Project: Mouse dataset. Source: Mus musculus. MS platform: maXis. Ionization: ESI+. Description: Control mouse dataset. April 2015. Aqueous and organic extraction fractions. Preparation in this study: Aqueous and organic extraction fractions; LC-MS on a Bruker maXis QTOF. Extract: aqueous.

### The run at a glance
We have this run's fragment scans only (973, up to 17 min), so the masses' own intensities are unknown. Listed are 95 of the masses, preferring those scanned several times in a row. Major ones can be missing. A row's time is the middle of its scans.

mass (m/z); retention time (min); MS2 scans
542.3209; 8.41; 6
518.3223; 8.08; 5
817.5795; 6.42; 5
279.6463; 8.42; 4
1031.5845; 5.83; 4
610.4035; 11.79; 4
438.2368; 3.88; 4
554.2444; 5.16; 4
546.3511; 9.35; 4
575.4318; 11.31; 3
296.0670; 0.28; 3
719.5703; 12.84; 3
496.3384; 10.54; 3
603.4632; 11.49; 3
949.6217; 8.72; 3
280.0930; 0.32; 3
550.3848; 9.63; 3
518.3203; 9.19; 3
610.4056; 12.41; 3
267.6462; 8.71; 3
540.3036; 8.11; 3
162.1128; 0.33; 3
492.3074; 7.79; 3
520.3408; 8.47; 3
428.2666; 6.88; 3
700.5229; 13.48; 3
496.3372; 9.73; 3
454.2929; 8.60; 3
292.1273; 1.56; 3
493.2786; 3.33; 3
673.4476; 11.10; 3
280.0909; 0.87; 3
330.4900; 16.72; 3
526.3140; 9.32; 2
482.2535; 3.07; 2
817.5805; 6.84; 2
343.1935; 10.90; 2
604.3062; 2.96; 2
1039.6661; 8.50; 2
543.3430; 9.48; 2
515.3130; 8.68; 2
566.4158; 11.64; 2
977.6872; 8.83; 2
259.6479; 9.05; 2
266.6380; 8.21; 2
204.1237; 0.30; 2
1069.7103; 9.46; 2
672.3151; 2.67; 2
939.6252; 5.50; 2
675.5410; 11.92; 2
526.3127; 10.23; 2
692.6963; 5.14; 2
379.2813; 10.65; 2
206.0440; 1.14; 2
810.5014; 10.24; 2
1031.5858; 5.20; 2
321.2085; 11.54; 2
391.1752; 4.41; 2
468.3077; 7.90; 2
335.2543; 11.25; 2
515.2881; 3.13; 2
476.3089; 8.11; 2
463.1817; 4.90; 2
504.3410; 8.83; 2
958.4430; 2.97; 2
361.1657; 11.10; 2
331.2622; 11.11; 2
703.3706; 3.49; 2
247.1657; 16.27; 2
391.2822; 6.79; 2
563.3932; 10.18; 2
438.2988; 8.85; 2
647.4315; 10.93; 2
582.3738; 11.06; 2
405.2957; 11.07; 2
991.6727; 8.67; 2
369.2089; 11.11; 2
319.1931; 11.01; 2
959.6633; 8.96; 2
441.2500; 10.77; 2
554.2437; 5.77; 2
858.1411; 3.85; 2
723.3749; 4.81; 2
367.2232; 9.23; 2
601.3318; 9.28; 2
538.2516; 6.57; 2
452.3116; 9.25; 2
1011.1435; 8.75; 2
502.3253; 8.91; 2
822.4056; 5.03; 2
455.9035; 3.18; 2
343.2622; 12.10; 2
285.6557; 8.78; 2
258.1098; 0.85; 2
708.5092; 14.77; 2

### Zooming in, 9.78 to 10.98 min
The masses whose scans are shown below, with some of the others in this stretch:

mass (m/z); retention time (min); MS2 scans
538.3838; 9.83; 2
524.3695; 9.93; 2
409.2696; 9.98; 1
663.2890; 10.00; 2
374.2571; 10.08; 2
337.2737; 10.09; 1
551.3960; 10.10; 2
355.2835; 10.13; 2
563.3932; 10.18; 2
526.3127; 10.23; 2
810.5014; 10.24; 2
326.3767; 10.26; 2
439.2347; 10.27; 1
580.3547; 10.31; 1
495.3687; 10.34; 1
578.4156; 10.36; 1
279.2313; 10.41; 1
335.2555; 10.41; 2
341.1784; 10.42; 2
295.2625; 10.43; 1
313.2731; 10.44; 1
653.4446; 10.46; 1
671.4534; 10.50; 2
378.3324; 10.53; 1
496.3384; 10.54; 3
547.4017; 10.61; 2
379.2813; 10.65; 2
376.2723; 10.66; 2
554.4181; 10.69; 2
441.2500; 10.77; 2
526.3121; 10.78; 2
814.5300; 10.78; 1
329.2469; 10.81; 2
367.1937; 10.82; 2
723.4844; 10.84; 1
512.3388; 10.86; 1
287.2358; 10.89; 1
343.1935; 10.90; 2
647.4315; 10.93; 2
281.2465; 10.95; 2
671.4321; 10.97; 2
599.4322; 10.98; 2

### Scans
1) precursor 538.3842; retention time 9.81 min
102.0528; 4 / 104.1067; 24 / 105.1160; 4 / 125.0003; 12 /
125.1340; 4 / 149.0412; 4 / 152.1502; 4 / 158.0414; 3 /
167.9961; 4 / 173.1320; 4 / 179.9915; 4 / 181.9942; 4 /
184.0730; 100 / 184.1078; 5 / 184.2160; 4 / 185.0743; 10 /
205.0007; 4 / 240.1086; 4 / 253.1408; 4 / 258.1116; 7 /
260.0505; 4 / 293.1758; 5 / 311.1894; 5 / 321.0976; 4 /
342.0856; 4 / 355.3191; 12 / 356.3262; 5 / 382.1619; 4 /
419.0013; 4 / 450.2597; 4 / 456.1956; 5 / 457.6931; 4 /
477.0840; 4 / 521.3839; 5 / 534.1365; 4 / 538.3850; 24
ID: [M+H]+ of LPC 19:0, C27H56NO7P (rule-based lipid annotation).
Assigned peaks: 104.1067 C5H14NO+ | 125.0003 C2H6O4P+ | 184.0730 C5H15NO4P+ | 355.3191 C22H43O3+ | 538.3850 C27H57NO7P+ precursor

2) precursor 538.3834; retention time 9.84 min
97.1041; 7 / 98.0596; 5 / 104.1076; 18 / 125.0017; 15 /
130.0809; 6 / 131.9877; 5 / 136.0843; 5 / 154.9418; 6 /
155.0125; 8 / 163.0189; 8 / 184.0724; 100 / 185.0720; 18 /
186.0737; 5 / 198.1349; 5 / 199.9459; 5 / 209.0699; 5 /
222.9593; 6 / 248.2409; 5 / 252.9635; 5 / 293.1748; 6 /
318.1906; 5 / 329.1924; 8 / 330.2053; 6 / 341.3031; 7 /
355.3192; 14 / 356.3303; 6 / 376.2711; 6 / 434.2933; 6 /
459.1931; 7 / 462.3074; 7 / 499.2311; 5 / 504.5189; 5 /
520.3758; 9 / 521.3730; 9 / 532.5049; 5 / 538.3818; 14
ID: Lipid: LPC 19:0 (C27H56NO7P, [M+H]+). Branching and the place of the chain on the backbone are not determined.
Assigned peaks: 98.0596 C5H8NO+ | 104.1076 C5H14NO+ | 184.0724 C5H15NO4P+ | 293.1748 C17H25O4+ | 330.2053 C13H33NO6P+ | 341.3031 C21H41O3+ | 355.3192 C22H43O3+ | 356.3303 C25H42N+ | 520.3758 C27H55NO6P+ loss of H2O | 538.3818 C27H57NO7P+ precursor

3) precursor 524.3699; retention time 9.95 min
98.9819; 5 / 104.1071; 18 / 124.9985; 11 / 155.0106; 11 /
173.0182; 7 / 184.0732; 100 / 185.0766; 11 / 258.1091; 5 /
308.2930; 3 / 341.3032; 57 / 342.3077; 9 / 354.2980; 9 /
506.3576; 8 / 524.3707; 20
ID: lysophosphatidylcholine; LPC 18:0; C26H54NO7P; [M+H]+. The spectrum gives chain length, not branching or attachment site.
Assigned peaks: 104.1071 C5H14NO+ | 124.9985 C2H6O4P+ | 155.0106 C3H8O5P+ | 184.0732 C5H15NO4P+ | 258.1091 C8H21NO6P+ | 341.3032 C21H41O3+ | 354.2980 C21H40NO3+ | 506.3576 C26H53NO6P+ loss of H2O | 524.3707 C26H55NO7P+ precursor

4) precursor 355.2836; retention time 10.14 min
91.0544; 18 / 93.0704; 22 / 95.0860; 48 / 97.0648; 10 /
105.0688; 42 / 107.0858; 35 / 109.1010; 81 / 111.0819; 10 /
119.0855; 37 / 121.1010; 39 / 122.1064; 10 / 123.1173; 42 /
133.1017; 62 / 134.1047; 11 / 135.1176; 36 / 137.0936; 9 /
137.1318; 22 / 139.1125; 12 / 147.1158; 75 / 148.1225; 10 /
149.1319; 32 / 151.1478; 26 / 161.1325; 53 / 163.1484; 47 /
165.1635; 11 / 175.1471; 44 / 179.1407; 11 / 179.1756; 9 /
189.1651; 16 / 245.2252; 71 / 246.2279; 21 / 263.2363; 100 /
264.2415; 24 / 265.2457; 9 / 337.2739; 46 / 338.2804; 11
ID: Ion C21H39O4+, likely [M+H]+ of C21H38O4; structure open. Class: Fatty Acyls.
Assigned peaks: 91.0544 C7H7+ | 93.0704 C7H9+ | 95.0860 C7H11+ | 97.0648 C6H9O+ | 105.0688 C8H9+ | 107.0858 C8H11+ | 109.1010 C8H13+ | 119.0855 C9H11+ | 121.1010 C9H13+ | 123.1173 C9H15+ | 133.1017 C10H13+ | 137.1318 C10H17+ | 147.1158 C11H15+ | 149.1319 C11H17+ | 151.1478 C11H19+ | 161.1325 C12H17+ | 163.1484 C12H19+ | 165.1635 C12H21+ | 175.1471 C13H19+ | 245.2252 C18H29+ | 263.2363 C18H31O+ loss of C3H8O3 | 337.2739 C21H37O3+ loss of H2O

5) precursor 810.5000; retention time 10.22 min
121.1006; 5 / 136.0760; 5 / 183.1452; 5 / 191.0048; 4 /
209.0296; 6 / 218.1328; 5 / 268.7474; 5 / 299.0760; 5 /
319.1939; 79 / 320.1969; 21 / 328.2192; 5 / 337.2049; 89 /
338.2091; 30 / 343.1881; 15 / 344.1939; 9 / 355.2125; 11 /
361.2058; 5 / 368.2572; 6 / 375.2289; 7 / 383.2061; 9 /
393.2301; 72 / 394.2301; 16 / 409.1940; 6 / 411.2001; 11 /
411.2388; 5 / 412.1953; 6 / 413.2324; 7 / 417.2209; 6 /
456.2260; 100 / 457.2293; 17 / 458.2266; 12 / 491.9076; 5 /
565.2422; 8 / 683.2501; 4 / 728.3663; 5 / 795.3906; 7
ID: By mass alone: 136.0760 C8H10NO+, 121.1006 C9H13+.

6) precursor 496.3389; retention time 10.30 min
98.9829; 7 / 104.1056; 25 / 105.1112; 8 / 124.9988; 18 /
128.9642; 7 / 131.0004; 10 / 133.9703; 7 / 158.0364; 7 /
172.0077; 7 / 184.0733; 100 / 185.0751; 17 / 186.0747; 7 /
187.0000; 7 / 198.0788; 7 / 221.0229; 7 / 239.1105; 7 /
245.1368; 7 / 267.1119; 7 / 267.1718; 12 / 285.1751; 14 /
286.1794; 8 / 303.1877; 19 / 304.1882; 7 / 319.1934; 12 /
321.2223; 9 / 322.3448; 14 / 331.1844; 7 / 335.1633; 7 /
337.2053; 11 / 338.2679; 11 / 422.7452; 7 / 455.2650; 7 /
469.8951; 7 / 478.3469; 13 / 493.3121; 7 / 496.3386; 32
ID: Fragments are those of a lysophosphatidylcholine. Mass fits LPC 16:0, C24H50NO7P, as [M+H]+.
Assigned peaks: 98.9829 H4O4P+ | 104.1056 C5H14NO+ | 124.9988 C2H6O4P+ | 184.0733 C5H15NO4P+ | 186.0747 C8H12NO4+ | 187.0000 C3H8O7P+ | 267.1119 C14H20O3P+ | 322.3448 C22H44N+ | 496.3386 C24H51NO7P+ precursor

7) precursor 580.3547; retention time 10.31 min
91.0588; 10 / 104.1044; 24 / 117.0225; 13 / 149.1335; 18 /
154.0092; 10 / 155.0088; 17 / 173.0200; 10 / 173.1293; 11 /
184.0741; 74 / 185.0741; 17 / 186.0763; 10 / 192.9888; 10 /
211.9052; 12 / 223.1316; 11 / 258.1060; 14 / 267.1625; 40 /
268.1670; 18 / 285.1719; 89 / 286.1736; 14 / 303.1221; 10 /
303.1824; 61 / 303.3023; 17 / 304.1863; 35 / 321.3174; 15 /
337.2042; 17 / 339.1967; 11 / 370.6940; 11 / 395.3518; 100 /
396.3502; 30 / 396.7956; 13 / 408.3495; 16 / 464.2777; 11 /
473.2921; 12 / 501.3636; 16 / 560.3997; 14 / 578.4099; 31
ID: Tentatively the lipid LPS 22:1 (C28H54NO9P, [M+H]+). A better scan would help confirm this.
Assigned peaks: 173.0200 C3H10O6P+ | 192.9888 C5H6O6P+ | 223.1316 C13H19O3+ | 267.1625 C18H21NO+• | 285.1719 C18H23NO2+• | 303.1221 C17H19O5+ | 303.1824 C18H25NO3+• | 303.3023 C22H39+ | 395.3518 C25H47O3+ | 464.2777 C22H43NO7P+

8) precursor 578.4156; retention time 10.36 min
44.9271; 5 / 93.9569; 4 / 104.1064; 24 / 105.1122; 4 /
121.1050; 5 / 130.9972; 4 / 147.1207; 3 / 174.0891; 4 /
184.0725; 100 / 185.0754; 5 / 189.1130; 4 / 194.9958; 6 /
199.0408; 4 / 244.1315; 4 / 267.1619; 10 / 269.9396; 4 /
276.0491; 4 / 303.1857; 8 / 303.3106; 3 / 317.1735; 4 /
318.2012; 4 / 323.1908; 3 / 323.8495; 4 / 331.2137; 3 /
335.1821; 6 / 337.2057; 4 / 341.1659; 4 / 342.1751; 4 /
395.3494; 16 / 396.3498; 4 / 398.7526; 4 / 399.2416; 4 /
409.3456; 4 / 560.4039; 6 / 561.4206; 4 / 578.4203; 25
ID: [M+H]+ of LPC 22:1, C30H60NO7P (rule-based lipid annotation).
Assigned peaks: 104.1064 C5H14NO+ | 184.0725 C5H15NO4P+ | 395.3494 C25H47O3+ | 560.4039 C30H59NO6P+ loss of H2O | 578.4203 C30H61NO7P+ precursor

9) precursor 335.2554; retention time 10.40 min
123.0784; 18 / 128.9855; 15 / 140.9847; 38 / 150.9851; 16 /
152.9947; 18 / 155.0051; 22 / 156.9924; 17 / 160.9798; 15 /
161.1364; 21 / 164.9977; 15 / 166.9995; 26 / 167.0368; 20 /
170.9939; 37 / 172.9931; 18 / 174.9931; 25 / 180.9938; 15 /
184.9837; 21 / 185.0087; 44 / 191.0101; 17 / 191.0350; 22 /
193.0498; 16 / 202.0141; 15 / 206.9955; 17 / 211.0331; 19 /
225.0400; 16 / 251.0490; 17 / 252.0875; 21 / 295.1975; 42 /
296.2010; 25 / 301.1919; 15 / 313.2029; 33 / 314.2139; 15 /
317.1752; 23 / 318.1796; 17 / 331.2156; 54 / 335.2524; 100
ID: Ion formula C19H36NaO3+; adduct and structure open. This ion alone may not settle the call. Some main peaks are unassigned, so the spectrum may be mixed.

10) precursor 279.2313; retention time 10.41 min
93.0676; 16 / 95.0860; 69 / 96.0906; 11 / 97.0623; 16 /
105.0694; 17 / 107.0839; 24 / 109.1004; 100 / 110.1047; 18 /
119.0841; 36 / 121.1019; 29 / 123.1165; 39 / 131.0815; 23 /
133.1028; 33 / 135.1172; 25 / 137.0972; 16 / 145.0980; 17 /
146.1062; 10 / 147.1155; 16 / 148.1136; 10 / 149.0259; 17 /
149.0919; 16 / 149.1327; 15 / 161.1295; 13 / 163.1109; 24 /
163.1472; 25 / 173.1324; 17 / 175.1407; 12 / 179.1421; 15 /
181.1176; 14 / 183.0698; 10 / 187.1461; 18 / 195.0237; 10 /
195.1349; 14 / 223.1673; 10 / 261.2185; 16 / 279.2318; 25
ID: Ion formula C18H31O2+; adduct and structure open.
Assigned peaks: 95.0860 C7H11+ | 105.0694 C8H9+ | 109.1004 C8H13+ | 119.0841 C9H11+ | 121.1019 C9H13+ | 123.1165 C9H15+ | 135.1172 C10H15+ | 147.1155 C11H15+ | 149.1327 C11H17+ | 163.1109 C11H15O+ | 163.1472 C12H19+ | 179.1421 C12H19O+ | 223.1673 C14H23O2+ loss of C4H8 | 279.2318 C18H31O2+ precursor

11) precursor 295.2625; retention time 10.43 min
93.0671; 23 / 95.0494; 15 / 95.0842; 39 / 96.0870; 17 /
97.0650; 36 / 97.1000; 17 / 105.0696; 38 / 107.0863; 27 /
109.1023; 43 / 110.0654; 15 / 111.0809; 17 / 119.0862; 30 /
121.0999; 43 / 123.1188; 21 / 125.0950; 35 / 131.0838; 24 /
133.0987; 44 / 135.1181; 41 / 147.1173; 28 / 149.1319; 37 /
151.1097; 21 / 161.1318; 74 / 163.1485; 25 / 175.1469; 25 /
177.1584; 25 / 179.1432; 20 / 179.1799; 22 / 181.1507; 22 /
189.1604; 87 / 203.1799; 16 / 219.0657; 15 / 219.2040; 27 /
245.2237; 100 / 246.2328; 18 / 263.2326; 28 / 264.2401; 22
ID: Ion formula C19H35O2+; adduct and structure open. Some main peaks are unassigned, so the spectrum may be mixed.

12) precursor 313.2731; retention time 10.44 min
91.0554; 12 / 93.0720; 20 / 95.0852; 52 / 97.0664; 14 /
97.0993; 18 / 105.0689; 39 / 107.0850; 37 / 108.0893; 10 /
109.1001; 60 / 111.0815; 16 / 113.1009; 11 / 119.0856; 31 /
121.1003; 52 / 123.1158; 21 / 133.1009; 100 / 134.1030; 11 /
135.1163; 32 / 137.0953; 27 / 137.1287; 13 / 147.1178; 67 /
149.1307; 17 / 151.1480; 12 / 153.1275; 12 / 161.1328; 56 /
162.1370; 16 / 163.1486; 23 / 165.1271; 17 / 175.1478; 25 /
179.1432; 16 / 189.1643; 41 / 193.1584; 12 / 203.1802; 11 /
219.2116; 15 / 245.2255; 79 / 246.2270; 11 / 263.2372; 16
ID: Tentatively the lipid FA 18:1;O methyl ester (C19H36O3, [M+H]+).
Assigned peaks: 95.0852 C7H11+ | 105.0689 C8H9+ | 107.0850 C8H11+ | 109.1001 C8H13+ | 119.0856 C9H11+ | 121.1003 C9H13+ | 123.1158 C9H15+ | 133.1009 C10H13+ | 135.1163 C10H15+ | 137.0953 C9H13O+ | 151.1480 C11H19+ | 153.1275 C10H17O+ | 161.1328 C12H17+ | 163.1486 C12H19+ | 165.1271 C11H17O+ | 245.2255 C18H29+ | 263.2372 C18H31O+

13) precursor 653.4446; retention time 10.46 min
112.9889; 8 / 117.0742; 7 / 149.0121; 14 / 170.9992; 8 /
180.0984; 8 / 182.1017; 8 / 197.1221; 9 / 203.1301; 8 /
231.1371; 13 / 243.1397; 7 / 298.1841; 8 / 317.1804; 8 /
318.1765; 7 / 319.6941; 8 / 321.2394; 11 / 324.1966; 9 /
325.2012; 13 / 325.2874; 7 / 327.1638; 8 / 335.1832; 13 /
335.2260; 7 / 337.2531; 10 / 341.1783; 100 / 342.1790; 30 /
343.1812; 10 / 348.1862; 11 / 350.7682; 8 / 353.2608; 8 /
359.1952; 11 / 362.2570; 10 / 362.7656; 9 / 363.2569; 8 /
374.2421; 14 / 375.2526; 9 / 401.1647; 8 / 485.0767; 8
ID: No annotation.

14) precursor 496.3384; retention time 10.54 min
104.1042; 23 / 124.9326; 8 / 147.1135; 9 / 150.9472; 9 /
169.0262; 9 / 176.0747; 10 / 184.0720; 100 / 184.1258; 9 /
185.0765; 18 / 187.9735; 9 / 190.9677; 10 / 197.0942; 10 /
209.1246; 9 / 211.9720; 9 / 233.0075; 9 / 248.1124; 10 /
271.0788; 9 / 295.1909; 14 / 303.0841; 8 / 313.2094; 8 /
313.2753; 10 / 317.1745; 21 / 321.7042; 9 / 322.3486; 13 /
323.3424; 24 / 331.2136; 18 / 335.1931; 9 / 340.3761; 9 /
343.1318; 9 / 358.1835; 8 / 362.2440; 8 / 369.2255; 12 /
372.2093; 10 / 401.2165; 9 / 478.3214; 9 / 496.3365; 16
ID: Ion formula C24H51NO7P+; adduct and structure open. Class: Glycerophospholipids.
Assigned peaks: 169.0262 C4H10O5P+ | 184.0720 C5H15NO4P+ | 313.2753 C22H35N+• | 362.2440 C18H37NO4P+ | 496.3365 C24H51NO7P+ precursor

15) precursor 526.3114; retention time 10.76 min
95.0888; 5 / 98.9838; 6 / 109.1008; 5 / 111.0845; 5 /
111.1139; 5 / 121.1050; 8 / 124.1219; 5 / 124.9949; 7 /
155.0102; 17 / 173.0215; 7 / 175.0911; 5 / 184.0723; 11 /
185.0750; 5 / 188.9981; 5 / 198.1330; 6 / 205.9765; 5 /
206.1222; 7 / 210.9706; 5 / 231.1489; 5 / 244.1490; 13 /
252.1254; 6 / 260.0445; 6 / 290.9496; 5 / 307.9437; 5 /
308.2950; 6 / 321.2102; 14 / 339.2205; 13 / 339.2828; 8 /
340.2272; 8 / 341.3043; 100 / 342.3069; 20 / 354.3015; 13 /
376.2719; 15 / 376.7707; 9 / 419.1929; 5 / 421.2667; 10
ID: Likely the lipid LPS 18:0 (C24H48NO9P, [M+H]+).
Assigned peaks: 98.9838 H4O4P+ | 109.1008 C8H13+ | 155.0102 C3H8O5P+ | 173.0215 C3H10O6P+ | 184.0723 C5H15NO4P+ | 308.2950 C20H38NO+ | 341.3043 C21H41O3+ | 354.3015 C21H40NO3+

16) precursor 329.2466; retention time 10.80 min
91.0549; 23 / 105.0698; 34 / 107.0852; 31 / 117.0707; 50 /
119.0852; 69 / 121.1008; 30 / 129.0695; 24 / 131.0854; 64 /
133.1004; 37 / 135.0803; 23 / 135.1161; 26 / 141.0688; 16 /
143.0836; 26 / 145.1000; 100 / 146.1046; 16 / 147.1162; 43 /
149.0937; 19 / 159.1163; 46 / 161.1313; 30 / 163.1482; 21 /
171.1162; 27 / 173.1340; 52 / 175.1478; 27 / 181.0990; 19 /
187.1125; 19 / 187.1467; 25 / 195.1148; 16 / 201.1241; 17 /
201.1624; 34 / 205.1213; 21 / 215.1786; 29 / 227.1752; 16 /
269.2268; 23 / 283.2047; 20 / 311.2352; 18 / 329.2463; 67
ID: Level 3: C22H32O2 | [M+H]+ | FA 22:6 or isomer. Belongs to fatty acid.
Assigned peaks: 91.0549 C7H7+ | 105.0698 C8H9+ | 107.0852 C8H11+ | 119.0852 C9H11+ | 121.1008 C9H13+ | 129.0695 C10H9+ | 131.0854 C10H11+ | 133.1004 C10H13+ | 135.1161 C10H15+ | 141.0688 C11H9+ | 145.1000 C11H13+ | 147.1162 C11H15+ | 159.1163 C12H15+ | 161.1313 C12H17+ | 163.1482 C12H19+ | 171.1162 C13H15+ | 175.1478 C13H19+ | 187.1467 C14H19+ | 201.1624 C15H21+ | 215.1786 C16H23+ | 269.2268 C20H29+ loss of C2H4O2 | 311.2352 C22H31O+ loss of H2O | 329.2463 C22H33O2+ precursor

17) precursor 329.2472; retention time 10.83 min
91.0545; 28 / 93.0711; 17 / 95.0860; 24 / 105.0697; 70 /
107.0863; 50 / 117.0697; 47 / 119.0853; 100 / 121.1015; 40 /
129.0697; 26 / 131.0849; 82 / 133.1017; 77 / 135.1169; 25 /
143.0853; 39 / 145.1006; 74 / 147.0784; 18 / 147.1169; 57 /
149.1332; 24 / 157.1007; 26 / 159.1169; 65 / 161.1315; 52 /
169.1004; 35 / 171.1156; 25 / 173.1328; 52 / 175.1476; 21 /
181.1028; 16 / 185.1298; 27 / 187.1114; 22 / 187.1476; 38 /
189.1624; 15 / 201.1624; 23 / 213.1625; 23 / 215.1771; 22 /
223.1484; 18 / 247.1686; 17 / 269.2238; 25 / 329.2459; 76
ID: [M+H]+ of C22H32O2. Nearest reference: FA 22:6; the fit is partial. Compound class: fatty acid.
Assigned peaks: 91.0545 C7H7+ | 95.0860 C7H11+ | 105.0697 C8H9+ | 107.0863 C8H11+ | 117.0697 C9H9+ | 119.0853 C9H11+ | 121.1015 C9H13+ | 129.0697 C10H9+ | 131.0849 C10H11+ | 133.1017 C10H13+ | 135.1169 C10H15+ | 143.0853 C11H11+ | 145.1006 C11H13+ | 147.1169 C11H15+ | 157.1007 C12H13+ | 159.1169 C12H15+ | 161.1315 C12H17+ | 169.1004 C13H13+ | 171.1156 C13H15+ | 173.1328 C13H17+ | 175.1476 C13H19+ | 187.1114 C13H15O+ | 187.1476 C14H19+ | 189.1624 C14H21+ | 201.1624 C15H21+ | 213.1625 C16H21+ | 247.1686 C16H23O2+ loss of C6H10 | 269.2238 C20H29+ loss of C2H4O2 | 329.2459 C22H33O2+ precursor

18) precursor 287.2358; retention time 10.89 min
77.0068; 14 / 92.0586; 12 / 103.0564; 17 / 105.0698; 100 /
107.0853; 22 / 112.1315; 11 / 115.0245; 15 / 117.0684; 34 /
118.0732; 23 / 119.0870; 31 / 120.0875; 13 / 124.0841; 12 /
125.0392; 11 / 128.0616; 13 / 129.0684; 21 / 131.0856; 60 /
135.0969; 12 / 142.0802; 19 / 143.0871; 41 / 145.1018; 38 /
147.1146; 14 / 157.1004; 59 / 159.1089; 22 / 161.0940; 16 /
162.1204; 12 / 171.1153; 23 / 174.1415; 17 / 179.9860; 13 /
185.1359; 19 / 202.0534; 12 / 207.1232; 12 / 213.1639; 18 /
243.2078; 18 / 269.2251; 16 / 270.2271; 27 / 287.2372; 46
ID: Ion formula C20H31O+; adduct and structure open.

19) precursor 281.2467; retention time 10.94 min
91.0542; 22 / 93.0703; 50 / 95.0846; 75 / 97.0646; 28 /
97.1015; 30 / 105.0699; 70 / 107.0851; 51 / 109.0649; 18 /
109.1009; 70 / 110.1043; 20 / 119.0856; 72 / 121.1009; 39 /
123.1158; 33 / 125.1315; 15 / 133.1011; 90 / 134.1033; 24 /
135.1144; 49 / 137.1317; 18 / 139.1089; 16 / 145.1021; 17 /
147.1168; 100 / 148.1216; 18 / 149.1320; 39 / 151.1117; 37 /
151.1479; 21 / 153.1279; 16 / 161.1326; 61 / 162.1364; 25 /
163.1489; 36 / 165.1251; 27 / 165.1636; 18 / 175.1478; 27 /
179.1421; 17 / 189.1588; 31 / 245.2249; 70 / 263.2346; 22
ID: Ion formula C18H33O2+; adduct and structure open.
Assigned peaks: 91.0542 C7H7+ | 93.0703 C7H9+ | 95.0846 C7H11+ | 97.0646 C6H9O+ | 97.1015 C7H13+ | 105.0699 C8H9+ | 107.0851 C8H11+ | 109.0649 C7H9O+ | 109.1009 C8H13+ | 119.0856 C9H11+ | 121.1009 C9H13+ | 123.1158 C9H15+ | 125.1315 C9H17+ | 133.1011 C10H13+ | 137.1317 C10H17+ | 147.1168 C11H15+ | 149.1320 C11H17+ | 151.1117 C10H15O+ | 151.1479 C11H19+ | 153.1279 C10H17O+ | 165.1636 C12H21+ | 179.1421 C12H19O+ | 245.2249 C18H29+ loss of 2 H2O | 263.2346 C18H31O+ loss of H2O

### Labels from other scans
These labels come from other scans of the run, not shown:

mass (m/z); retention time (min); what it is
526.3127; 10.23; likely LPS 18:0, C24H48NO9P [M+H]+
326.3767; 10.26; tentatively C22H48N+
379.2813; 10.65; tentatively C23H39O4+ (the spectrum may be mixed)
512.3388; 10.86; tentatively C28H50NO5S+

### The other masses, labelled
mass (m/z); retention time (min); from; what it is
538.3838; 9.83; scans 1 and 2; LPC 19:0, C27H56NO7P [M+H]+
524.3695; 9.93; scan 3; LPC 18:0, C26H54NO7P [M+H]+
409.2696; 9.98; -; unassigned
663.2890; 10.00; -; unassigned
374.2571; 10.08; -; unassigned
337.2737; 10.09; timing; probably [M+H-H2O]+ of the molecule that gives 355.2835 (C21H38O4)
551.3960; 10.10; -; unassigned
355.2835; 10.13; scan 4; probably C21H38O4 [M+H]+
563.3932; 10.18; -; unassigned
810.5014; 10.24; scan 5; unassigned
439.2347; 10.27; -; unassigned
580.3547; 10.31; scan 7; tentatively LPS 22:1, C28H54NO9P [M+H]+
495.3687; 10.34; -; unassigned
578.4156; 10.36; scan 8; LPC 22:1, C30H60NO7P [M+H]+
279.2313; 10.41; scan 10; C18H31O2+
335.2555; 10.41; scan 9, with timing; probably [M+Na]+ of the molecule that gives 313.2731 (tentatively FA 18:1;O methyl ester)
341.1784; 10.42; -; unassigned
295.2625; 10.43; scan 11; probably C19H35O2+ (the spectrum may be mixed)
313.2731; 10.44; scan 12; tentatively FA 18:1;O methyl ester, C19H36O3 [M+H]+
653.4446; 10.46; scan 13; unassigned
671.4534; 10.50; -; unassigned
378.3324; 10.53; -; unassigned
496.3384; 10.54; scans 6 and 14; LPC 16:0, C24H50NO7P [M+H]+
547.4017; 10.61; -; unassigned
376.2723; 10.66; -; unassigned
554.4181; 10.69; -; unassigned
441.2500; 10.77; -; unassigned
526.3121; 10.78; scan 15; likely LPS 18:0, C24H48NO9P [M+H]+
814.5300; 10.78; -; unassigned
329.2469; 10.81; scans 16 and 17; tentatively FA 22:6 or an isomer, C22H32O2 [M+H]+
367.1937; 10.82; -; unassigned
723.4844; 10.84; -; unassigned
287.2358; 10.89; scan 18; probably C20H31O+
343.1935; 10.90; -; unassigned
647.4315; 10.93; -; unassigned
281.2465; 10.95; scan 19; C18H33O2+
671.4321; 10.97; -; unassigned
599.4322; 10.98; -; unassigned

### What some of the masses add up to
- At 10.13 min, 2 masses probably come from one molecule, C21H38O4: 355.2835 [M+H]+ and 337.2737 [M+H-H2O]+.
- At 10.44 min, 2 masses probably come from one molecule, tentatively FA 18:1;O methyl ester (C19H36O3): 313.2731 [M+H]+ and 335.2555 [M+Na]+.